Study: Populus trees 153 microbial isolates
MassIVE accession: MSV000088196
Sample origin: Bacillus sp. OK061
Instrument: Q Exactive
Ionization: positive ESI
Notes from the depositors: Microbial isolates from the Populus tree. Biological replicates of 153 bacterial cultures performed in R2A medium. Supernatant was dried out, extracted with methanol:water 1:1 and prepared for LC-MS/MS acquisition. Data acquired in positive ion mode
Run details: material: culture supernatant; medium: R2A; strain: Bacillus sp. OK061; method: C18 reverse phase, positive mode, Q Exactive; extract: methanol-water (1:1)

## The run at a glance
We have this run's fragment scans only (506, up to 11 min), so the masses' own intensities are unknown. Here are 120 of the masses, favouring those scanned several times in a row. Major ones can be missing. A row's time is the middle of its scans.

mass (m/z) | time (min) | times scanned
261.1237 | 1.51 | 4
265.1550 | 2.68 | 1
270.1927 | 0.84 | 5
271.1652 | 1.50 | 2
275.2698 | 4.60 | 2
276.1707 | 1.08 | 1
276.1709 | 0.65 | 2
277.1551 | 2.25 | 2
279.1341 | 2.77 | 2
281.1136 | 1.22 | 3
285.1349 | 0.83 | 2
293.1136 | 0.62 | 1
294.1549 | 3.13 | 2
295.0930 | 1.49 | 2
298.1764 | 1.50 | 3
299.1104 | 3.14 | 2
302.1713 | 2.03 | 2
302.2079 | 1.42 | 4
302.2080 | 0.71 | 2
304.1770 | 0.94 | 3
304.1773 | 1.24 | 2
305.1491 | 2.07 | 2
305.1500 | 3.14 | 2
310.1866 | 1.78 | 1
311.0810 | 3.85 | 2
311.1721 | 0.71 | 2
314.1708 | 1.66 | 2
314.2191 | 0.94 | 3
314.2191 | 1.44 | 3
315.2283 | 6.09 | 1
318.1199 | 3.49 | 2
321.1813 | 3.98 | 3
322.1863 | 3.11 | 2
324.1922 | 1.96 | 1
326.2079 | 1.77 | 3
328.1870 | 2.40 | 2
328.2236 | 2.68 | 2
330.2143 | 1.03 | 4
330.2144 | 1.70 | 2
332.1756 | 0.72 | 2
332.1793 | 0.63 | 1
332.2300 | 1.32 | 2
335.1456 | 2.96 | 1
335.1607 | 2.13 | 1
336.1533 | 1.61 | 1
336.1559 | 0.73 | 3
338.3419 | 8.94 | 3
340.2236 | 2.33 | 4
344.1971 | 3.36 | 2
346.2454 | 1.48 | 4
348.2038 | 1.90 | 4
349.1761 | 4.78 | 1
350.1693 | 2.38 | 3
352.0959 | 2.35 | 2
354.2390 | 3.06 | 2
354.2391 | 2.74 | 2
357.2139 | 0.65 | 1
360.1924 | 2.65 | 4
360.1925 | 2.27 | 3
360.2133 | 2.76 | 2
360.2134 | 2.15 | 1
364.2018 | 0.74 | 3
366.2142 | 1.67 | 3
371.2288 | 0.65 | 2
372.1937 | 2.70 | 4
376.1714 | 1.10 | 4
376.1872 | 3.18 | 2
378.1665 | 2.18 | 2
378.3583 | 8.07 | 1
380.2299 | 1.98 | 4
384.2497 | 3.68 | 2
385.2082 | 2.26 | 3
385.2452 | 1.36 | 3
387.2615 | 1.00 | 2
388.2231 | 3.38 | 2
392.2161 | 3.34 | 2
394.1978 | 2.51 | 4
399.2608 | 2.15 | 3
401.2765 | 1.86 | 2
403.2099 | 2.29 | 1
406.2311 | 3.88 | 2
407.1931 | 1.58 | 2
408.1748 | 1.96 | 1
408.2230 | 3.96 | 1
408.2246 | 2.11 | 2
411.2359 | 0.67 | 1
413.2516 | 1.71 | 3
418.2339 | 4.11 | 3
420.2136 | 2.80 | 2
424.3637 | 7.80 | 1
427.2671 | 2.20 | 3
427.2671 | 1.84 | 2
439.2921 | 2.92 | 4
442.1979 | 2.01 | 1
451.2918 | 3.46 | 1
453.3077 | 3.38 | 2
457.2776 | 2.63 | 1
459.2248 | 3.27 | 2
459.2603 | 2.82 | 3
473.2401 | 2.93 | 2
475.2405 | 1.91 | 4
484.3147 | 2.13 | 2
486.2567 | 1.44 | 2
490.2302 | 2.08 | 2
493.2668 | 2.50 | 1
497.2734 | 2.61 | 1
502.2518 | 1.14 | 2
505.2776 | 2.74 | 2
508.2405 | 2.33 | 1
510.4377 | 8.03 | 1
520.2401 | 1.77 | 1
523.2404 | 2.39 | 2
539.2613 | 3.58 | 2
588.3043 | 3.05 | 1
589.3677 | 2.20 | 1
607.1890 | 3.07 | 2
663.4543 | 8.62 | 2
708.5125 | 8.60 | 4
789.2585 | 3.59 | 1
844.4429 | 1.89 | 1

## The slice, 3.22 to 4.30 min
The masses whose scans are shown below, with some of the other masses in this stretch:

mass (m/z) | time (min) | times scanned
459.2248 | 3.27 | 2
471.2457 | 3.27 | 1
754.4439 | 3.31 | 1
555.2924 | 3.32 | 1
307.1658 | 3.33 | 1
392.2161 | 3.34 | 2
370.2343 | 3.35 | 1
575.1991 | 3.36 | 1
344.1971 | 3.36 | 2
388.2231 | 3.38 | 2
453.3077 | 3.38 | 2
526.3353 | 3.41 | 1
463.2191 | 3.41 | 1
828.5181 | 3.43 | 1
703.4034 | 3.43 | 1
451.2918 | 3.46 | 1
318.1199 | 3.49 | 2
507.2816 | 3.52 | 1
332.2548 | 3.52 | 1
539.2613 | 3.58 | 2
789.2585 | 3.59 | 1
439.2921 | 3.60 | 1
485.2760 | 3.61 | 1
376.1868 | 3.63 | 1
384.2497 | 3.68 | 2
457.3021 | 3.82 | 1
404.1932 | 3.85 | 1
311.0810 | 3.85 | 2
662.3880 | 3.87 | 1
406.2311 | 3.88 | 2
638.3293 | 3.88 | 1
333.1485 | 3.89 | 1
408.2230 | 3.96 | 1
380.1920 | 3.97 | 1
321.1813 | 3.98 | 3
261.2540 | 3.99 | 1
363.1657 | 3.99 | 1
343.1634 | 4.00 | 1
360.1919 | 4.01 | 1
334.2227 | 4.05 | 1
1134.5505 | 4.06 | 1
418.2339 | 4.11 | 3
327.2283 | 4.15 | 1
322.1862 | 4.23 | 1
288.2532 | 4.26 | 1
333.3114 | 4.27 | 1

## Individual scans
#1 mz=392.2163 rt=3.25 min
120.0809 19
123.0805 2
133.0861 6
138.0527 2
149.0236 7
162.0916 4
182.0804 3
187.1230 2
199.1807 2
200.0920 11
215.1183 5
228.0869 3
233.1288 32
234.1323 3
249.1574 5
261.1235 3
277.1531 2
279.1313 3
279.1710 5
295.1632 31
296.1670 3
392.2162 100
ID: Ion C20H30N3O5+, likely [M+H]+ of C20H29N3O5; structure open. Estimated probability 0.95.
Peak assignments: 392.2162 precursor | 279.1710 C15H23N2O3+ | 261.1235 C14H17N2O3+ | 233.1288 C13H17N2O2+ | 228.0869 C10H14NO5+ | 215.1183 C13H15N2O+ | 200.0920 C9H14NO4+ | 199.1807 C11H23N2O+ | 187.1230 C12H15N2+ | 182.0804 C9H12NO3+ | 162.0916 C10H12NO+ | 149.0236 C8H5O3+ | 123.0805 C8H11O+ | 120.0809 C8H10N+

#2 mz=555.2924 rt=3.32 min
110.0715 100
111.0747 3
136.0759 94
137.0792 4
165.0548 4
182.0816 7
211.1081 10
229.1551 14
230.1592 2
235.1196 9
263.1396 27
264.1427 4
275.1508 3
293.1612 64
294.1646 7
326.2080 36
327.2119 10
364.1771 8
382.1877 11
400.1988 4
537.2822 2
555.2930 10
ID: Ion C28H39N6O6+, likely [M+H]+ of C28H38N6O6; structure open. Estimated probability 0.98.
Peak assignments: 555.2930 precursor | 382.1877 C20H24N5O3+ | 326.2080 C16H28N3O4+ | 293.1612 C14H21N4O3+ | 263.1396 C14H19N2O3+ | 235.1196 C11H15N4O2+ | 229.1551 C11H21N2O3+ | 211.1081 C10H15N2O3+ | 182.0816 C9H12NO3+ | 136.0759 C8H10NO+ | 110.0715 C5H8N3+

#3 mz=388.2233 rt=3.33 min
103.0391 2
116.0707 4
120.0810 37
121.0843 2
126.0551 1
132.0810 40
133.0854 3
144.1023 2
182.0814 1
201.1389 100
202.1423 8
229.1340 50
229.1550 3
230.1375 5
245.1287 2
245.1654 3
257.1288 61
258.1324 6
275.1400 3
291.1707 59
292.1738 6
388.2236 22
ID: Ion C21H30N3O4+, likely [M+H]+ of C21H29N3O4; structure open. Estimated probability 0.87.
Peak assignments: 388.2236 precursor | 291.1707 C16H23N2O3+ (C5H7NO lost) | 257.1288 C15H17N2O2+ | 229.1340 C14H17N2O+ | 201.1389 C13H17N2+ | 132.0810 C9H10N+ | 120.0810 C8H10N+

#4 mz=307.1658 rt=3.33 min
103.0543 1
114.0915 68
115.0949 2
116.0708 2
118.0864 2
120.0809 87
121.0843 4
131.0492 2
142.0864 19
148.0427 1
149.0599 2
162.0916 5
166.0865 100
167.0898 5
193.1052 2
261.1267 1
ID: Tentatively Acetyl-valyl-phenylalanine, CC(=O)NC(C(=O)NC(Cc1ccccc1)C(=O)O)C(C)C or a related isomer (C16H22N2O4, [M+H]+). Estimated probability 0.53.
Peak assignments: 166.0865 C9H12NO2+ | 162.0916 C10H12NO+ | 142.0864 C7H12NO2+ | 120.0809 C8H10N+ | 114.0915 C6H12NO+

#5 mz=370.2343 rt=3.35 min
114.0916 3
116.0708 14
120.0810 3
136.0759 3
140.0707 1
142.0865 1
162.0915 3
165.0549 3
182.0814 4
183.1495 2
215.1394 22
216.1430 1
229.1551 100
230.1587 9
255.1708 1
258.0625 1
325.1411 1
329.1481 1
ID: Ion C18H32N3O5+, likely [M+H]+ of C18H31N3O5; structure open. Estimated probability 0.99.
Peak assignments: 229.1551 C11H21N2O3+ | 215.1394 C10H19N2O3+ | 182.0814 C9H12NO3+ | 116.0708 C5H10NO2+

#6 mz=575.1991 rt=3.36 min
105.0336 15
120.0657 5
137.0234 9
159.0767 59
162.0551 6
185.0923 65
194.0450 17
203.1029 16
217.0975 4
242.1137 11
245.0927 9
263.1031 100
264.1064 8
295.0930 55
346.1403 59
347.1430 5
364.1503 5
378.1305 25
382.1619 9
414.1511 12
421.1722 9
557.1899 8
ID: Fragments with one fitting formula: 159.0767 C6H11N2O3+, 120.0657 C4H10NO3+. Tentative formulas, best first: C26H31N4O11+ 0.41. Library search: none.

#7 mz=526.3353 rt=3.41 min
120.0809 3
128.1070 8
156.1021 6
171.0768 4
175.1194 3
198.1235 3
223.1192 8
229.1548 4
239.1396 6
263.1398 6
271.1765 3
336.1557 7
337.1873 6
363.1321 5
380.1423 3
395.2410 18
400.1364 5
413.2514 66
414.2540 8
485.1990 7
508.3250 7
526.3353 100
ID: Neutral losses: H2O to 508.3250. Fragments with one fitting formula: 171.0768 C7H11N2O3+, 156.1021 C8H14NO2+, 128.1070 C7H14NO+, 120.0809 C8H10N+. No formula scored well. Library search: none.

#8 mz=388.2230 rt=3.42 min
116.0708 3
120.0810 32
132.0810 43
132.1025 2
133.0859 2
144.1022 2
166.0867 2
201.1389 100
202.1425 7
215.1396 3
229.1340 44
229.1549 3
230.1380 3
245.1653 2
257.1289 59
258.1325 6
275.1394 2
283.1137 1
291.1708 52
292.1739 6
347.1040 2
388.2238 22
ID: Ion formula C21H30N3O4+; adduct and structure open. Estimated probability 0.92.
Peak assignments: 388.2238 precursor | 291.1708 C16H23N2O3+ (C5H7NO lost) | 257.1289 C15H17N2O2+ | 229.1340 C14H17N2O+ | 201.1389 C13H17N2+ | 132.0810 C9H10N+ | 120.0810 C8H10N+

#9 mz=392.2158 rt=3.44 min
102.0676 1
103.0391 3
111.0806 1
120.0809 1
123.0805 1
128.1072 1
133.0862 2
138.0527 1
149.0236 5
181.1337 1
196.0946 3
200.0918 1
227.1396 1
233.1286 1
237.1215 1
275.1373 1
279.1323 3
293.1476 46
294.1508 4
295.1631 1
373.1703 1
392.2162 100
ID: Elutes with scan 5, and the two masses fit one molecule, C18H31N3O5, as [M+H]+ there and [M+Na]+ here. That would make the ion C18H31N3NaO5+.
Peak assignments: 392.2162 precursor | 293.1476 C13H22N2NaO4+ (C5H9NO lost) | 279.1323 C12H20N2NaO4+ | 196.0946 C8H15NNaO3+ | 149.0236 C8H5O3+ | 103.0391 C4H7O3+

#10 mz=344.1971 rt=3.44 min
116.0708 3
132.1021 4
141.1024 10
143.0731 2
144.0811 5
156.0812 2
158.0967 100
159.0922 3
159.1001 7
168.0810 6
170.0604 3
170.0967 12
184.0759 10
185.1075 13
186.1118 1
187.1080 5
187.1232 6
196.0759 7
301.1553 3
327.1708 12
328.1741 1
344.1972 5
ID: Ion C19H26N3O3+, likely [M+H]+ of C19H25N3O3; structure open. Estimated probability 1.00.
Possible structures for C19H25N3O3 [M+H]+ (probability): CCC(C)C(NC(=O)C1Cc2c([nH]c3ccccc23)C(C)N1)C(=O)O (in silico), p=0.11 | CC(C)CC(NC(=O)C1Cc2c([nH]c3ccccc23)C(C)N1)C(=O)O (in silico), p=0.03 | none of these, p=0.86
Peak assignments: 344.1972 precursor | 327.1708 C19H23N2O3+ (NH3 lost) | 196.0759 C13H10NO+ | 187.1232 C12H15N2+ | 187.1080 C8H15N2O3+ | 185.1075 C12H13N2+ | 184.0759 C12H10NO+ | 170.0967 C12H12N+ | 168.0810 C12H10N+ | 158.0967 C11H12N+ | 144.0811 C10H10N+ | 141.1024 C7H13N2O+ | 132.1021 C6H14NO2+

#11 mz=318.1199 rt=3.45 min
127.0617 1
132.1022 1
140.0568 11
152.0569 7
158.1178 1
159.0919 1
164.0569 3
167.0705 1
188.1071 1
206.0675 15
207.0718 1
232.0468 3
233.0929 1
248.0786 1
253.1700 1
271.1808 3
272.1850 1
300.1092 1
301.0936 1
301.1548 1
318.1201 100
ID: Ion C14H16N5O4+, likely [M+H]+ of C14H15N5O4; structure open. Estimated probability 0.86.
Peak assignments: 318.1201 precursor | 301.0936 C14H13N4O4+ (NH3 lost) | 300.1092 C14H14N5O3+ (H2O lost) | 248.0786 C10H10N5O3+ (C4H6O lost) | 232.0468 C9H6N5O3+ (C5H10O lost) | 206.0675 C8H8N5O2+ | 188.1071 C12H14NO+ | 164.0569 C6H6N5O+ | 159.0919 C10H11N2+ | 152.0569 C5H6N5O+ | 127.0617 C4H7N4O+

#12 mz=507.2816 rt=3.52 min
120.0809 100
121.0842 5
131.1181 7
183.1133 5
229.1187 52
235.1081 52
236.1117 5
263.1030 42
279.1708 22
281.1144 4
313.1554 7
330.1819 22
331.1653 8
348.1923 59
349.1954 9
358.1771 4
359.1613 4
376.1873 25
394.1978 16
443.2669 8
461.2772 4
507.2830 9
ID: Ion C25H39N4O7+, likely [M+H]+ of C25H38N4O7; structure open. Estimated probability 1.00.
Peak assignments: 507.2830 precursor | 461.2772 C24H37N4O5+ (CH2O2 lost) | 443.2669 C24H35N4O4+ (CH2O2 + H2O lost) | 394.1978 C19H28N3O6+ | 376.1873 C19H26N3O5+ | 359.1613 C19H23N2O5+ | 358.1771 C19H24N3O4+ | 348.1923 C18H26N3O4+ | 331.1653 C18H23N2O4+ | 330.1819 C18H24N3O3+ | 313.1554 C18H21N2O3+ | 281.1144 C13H17N2O5+ | 279.1708 C15H23N2O3+ | 263.1030 C13H15N2O4+ | 235.1081 C12H15N2O3+ | 229.1187 C10H17N2O4+ | 183.1133 C9H15N2O2+ | 131.1181 C6H15N2O+ | 120.0809 C8H10N+

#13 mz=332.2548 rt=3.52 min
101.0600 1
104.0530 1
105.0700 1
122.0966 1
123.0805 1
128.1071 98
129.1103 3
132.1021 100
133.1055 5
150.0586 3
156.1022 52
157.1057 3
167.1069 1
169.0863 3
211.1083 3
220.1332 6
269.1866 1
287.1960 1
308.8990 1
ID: Ion C16H34N3O4+, likely [M+NH4]+ of C16H30N2O4; structure open. Estimated probability 0.78.
Peak assignments: 156.1022 C8H14NO2+ | 132.1021 C6H14NO2+ | 128.1071 C7H14NO+

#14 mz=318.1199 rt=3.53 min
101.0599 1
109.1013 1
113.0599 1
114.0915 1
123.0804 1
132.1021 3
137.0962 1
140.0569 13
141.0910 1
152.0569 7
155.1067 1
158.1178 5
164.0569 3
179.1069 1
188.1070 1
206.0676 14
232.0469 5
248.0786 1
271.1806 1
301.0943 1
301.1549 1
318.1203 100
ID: Ion C14H16N5O4+, likely [M+H]+ of C14H15N5O4; structure open. Estimated probability 0.84.
Peak assignments: 318.1203 precursor | 301.0943 C14H13N4O4+ (NH3 lost) | 248.0786 C10H10N5O3+ (C4H6O lost) | 232.0469 C9H6N5O3+ (C5H10O lost) | 206.0676 C8H8N5O2+ | 188.1070 C12H14NO+ | 179.1069 C11H15O2+ | 164.0569 C6H6N5O+ | 152.0569 C5H6N5O+ | 141.0910 C8H13O2+ | 137.0962 C9H13O+ | 123.0804 C8H11O+ | 114.0915 C6H12NO+ | 113.0599 C6H9O2+ | 109.1013 C8H13+ | 101.0599 C5H9O2+

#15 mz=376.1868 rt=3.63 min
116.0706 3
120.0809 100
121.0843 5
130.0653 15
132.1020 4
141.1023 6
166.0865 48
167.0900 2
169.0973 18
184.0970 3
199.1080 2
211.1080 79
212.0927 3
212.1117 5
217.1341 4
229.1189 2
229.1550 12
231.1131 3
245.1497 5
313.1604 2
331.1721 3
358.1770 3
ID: Ion formula C19H26N3O5+; adduct and structure open. Estimated probability 1.00.
Peak assignments: 245.1497 C11H21N2O4+ | 229.1550 C11H21N2O3+ | 211.1080 C10H15N2O3+ | 169.0973 C8H13N2O2+ | 166.0865 C9H12NO2+ | 141.1023 C7H13N2O+ | 132.1020 C6H14NO2+ | 130.0653 C9H8N+ | 120.0809 C8H10N+

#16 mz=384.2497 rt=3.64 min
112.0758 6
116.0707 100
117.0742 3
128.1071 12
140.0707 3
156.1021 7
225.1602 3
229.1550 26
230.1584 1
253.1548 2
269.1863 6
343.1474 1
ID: Ion C19H34N3O5+, likely [M+H]+ of C19H33N3O5; structure open. Estimated probability 0.99. Class: Carboxylic acids and derivatives.
Peak assignments: 269.1863 C14H25N2O3+ | 229.1550 C11H21N2O3+ | 156.1021 C8H14NO2+ | 128.1071 C7H14NO+ | 116.0707 C5H10NO2+ | 112.0758 C6H10NO+

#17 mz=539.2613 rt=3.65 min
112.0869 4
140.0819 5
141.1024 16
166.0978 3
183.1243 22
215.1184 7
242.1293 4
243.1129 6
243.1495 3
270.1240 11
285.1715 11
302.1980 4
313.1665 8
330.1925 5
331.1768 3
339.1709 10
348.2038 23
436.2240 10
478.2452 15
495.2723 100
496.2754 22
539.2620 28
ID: Ion C27H35N6O6+, likely [M+H]+ of C27H34N6O6; structure open. Estimated probability 0.95. Class: Carboxylic acids and derivatives.
Peak assignments: 539.2620 precursor | 495.2723 C26H35N6O4+ (CO2 lost) | 478.2452 C26H32N5O4+ (CH3NO2 lost) | 436.2240 C25H30N3O4+ | 348.2038 C17H26N5O3+ | 339.1709 C20H23N2O3+ | 313.1665 C17H21N4O2+ | 285.1715 C16H21N4O+ | 270.1240 C15H16N3O2+ | 243.1129 C14H15N2O2+ | 215.1184 C13H15N2O+ | 183.1243 C8H15N4O+ | 141.1024 C7H13N2O+ | 140.0819 C6H10N3O+

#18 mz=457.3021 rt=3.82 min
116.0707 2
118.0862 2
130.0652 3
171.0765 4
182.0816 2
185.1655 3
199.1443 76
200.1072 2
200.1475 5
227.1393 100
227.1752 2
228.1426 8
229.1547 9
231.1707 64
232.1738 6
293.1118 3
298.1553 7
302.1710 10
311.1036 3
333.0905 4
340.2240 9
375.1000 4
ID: Ion C22H41N4O6+, likely [M+H]+ of C22H40N4O6; structure open. Estimated probability 0.99. Class: Carboxylic acids and derivatives.
Peak assignments: 340.2240 C17H30N3O4+ | 302.1710 C13H24N3O5+ | 231.1707 C11H23N2O3+ | 229.1547 C11H21N2O3+ | 227.1393 C11H19N2O3+ | 199.1443 C10H19N2O2+ | 171.0765 C7H11N2O3+

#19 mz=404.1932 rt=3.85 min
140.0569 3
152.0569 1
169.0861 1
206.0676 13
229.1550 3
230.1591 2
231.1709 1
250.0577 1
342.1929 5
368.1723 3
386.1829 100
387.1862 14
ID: Tentative composition C19H26N5O5+. Estimated probability 0.55.
Peak assignments: 386.1829 C19H24N5O4+ (H2O lost) | 342.1929 C18H24N5O2+ (CH2O3 lost) | 206.0676 C8H8N5O2+

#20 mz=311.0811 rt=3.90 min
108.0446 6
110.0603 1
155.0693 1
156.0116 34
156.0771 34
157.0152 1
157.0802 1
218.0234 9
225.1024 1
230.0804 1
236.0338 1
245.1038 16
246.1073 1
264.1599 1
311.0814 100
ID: [M+H]+, C12H14N4O4S, COc1cc(NS(=O)(=O)c2ccc(N)cc2)nc(OC)n1, Sulfadimethoxine [level 2].
Peak assignments: 311.0814 precursor | 245.1038 C12H13N4O2+ (H2O2S lost) | 218.0234 C6H8N3O4S+ (C6H7N lost) | 156.0771 C6H10N3O2+ | 156.0116 C6H6NO2S+ | 108.0446 C6H6NO+

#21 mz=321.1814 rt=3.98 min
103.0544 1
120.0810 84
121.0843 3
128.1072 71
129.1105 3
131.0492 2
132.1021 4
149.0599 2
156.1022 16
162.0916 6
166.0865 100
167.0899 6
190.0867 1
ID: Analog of Valylphenylalanine (CC(C)C(N)C(=O)NC(Cc1ccccc1)C(=O)O); mass difference +56.0262, +C3H4O. Formula C17H24N2O4, [M+H]+. The formula is firmer than the structure.
Peak assignments: 166.0865 C9H12NO2+ | 149.0599 C9H9O2+ | 131.0492 C9H7O+ | 128.1072 C7H14NO+ | 120.0810 C8H10N+ | 103.0544 C8H7+

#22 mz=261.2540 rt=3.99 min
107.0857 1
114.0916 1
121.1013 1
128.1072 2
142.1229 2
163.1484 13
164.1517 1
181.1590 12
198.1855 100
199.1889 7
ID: Tentative composition C14H33N2O2+. Estimated probability 0.69.
Peak assignments: 198.1855 C12H24NO+

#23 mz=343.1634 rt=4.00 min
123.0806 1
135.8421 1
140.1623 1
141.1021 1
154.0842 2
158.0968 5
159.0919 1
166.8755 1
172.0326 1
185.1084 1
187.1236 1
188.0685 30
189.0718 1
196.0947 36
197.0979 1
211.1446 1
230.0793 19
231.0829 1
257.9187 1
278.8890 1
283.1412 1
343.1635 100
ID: Elutes with scan 21, and the two masses fit one molecule, C17H24N2O4, as [M+H]+ there and [M+Na]+ here. Tentatively CC(=O)NC(CC(C)C)C(=O)NC(Cc1ccccc1)C(=O)O or a related isomer (C17H24N2O4, [M+Na]+). Estimated probability 0.51. Class: Carboxylic acids and derivatives.
Possible structures for C17H24N2O4 [M+Na]+ (probability): CC(=O)NC(CC(C)C)C(=O)NC(Cc1ccccc1)C(=O)O, p=0.34 | CCC(C)C(NC(C)=O)C(=O)NC(Cc1ccccc1)C(=O)O (in silico), p=0.05 | none of these, p=0.61
Peak assignments: 343.1635 precursor | 230.0793 C11H13NNaO3+ | 196.0947 C8H15NNaO3+ | 188.0685 C9H11NNaO2+ | 158.0968 C11H12N+ | 154.0842 C6H13NNaO2+

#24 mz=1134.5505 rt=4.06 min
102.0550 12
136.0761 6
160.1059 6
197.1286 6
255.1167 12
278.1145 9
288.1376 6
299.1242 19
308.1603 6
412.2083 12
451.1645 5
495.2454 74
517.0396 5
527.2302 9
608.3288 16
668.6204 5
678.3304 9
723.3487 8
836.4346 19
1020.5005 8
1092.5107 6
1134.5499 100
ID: Fragments with one fitting formula: 136.0761 C8H10NO+, 102.0550 C4H8NO2+. No formula scored well. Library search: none.

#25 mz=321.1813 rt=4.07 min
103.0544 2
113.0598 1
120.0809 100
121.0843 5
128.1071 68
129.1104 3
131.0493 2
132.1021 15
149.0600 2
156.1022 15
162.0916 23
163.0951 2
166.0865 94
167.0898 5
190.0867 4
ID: Comes out with scan 23, and together they fit one molecule, C17H24N2O4, as [M+Na]+ there and [M+H]+ here. That would make the ion C17H25N2O4+.
Peak assignments: 166.0865 C9H12NO2+ | 149.0600 C9H9O2+ | 131.0493 C9H7O+ | 128.1071 C7H14NO+ | 120.0809 C8H10N+ | 103.0544 C8H7+

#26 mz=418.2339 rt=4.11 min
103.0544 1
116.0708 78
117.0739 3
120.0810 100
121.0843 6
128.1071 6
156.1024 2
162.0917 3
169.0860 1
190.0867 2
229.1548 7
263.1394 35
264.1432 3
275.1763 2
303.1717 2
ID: Ion C22H32N3O5+, likely [M+H]+ of C22H31N3O5; structure open. Estimated probability 0.99.
Possible structures for C22H31N3O5 [M+H]+ (probability): CCC(C)C(NC(C)=O)C(=O)NC(Cc1ccccc1)C(=O)N1CCCC1C(=O)O (in silico), p=0.11 | CC(=O)NC(CC(C)C)C(=O)NC(Cc1ccccc1)C(=O)N1CCCC1C(=O)O (in silico), p=0.10 | none of these, p=0.79
Peak assignments: 263.1394 C14H19N2O3+ | 229.1548 C11H21N2O3+ | 128.1071 C7H14NO+ | 120.0810 C8H10N+ | 116.0708 C5H10NO2+

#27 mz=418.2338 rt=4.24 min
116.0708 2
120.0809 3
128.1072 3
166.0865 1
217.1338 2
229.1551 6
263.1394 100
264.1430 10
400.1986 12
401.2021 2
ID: Ion C22H32N3O5+, likely [M+H]+ of C22H31N3O5; structure open. Estimated probability 1.00.
Peak assignments: 400.1986 C22H28N2O5+• | 263.1394 C14H19N2O3+ | 229.1551 C11H21N2O3+

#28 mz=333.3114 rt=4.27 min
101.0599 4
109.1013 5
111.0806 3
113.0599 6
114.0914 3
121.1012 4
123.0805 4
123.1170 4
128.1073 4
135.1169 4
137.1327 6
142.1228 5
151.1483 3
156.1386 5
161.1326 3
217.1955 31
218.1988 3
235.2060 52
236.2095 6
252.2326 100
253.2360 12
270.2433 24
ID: Fragments with one fitting formula: 113.0599 C6H9O2+. Tentative formulas, best first: C18H41N2O3+ 0.09. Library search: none.

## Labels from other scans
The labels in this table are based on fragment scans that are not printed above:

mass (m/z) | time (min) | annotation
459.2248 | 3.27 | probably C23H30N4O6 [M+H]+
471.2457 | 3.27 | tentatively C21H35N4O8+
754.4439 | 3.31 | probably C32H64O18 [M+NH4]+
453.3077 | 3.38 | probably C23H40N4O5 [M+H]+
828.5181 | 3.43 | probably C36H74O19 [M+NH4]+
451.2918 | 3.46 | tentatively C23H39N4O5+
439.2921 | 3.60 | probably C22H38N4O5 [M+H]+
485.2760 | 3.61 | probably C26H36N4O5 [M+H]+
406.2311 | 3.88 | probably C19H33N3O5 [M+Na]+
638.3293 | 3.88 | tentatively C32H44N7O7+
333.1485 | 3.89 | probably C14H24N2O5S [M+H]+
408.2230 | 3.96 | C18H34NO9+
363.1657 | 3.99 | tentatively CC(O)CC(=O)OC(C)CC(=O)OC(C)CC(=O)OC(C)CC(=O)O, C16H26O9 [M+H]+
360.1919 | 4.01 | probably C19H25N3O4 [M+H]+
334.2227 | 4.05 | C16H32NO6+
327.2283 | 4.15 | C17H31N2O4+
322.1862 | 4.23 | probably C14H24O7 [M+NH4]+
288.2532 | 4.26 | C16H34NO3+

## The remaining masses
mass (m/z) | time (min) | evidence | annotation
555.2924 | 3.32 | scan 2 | probably C28H38N6O6 [M+H]+
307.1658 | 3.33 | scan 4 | tentatively Acetyl-valyl-phenylalanine or an isomer, C16H22N2O4 [M+H]+
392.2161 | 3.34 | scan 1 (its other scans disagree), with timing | probably C20H29N3O5 [M+H]+, though it may just be [M+Na]+ of the molecule that gives 370.2343 (C18H31N3O5)
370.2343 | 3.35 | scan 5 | probably C18H31N3O5 [M+H]+
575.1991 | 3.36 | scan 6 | no label
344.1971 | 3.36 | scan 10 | probably C19H25N3O3 [M+H]+
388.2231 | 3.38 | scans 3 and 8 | probably C21H29N3O4 [M+H]+
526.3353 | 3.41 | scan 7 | no label
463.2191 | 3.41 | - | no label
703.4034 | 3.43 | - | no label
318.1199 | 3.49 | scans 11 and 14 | probably C14H15N5O4 [M+H]+
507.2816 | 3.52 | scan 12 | probably C25H38N4O7 [M+H]+
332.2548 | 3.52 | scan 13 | probably C16H30N2O4 [M+NH4]+
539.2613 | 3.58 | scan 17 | probably C27H34N6O6 [M+H]+
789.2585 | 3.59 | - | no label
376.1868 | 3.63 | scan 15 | C19H26N3O5+
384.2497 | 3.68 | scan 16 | probably C19H33N3O5 [M+H]+
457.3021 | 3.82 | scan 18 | probably C22H40N4O6 [M+H]+
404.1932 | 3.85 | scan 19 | tentatively C19H26N5O5+
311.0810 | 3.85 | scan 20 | putatively Sulfadimethoxine, C12H14N4O4S [M+H]+, often an added standard
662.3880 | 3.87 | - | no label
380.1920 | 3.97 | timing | probably [M+NH4]+ of the molecule that gives 363.1657 (C16H26O9)
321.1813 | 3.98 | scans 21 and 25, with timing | probably [M+H]+ of the molecule that gives 343.1634 (tentatively CC(=O)NC(CC(C)C)C(=O)NC(Cc1ccccc1)C(=O)O or an isomer)
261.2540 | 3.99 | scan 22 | tentatively C14H33N2O2+
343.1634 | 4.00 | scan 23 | tentatively CC(=O)NC(CC(C)C)C(=O)NC(Cc1ccccc1)C(=O)O or an isomer, C17H24N2O4 [M+Na]+
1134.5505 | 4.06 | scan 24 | no label
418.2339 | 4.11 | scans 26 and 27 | probably C22H31N3O5 [M+H]+
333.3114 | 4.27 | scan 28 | no label

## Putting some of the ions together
- At 3.99 min, 2 masses probably come from one molecule, tentatively CC(O)CC(=O)OC(C)CC(=O)OC(C)CC(=O)OC(C)CC(=O)O (C16H26O9): 363.1657 [M+H]+ and 380.1920 [M+NH4]+.
- At 4.00 min, 2 masses probably come from one molecule, tentatively CC(=O)NC(CC(C)C)C(=O)NC(Cc1ccccc1)C(=O)O or an isomer (C17H24N2O4): 343.1634 [M+Na]+ and 321.1813 [M+H]+.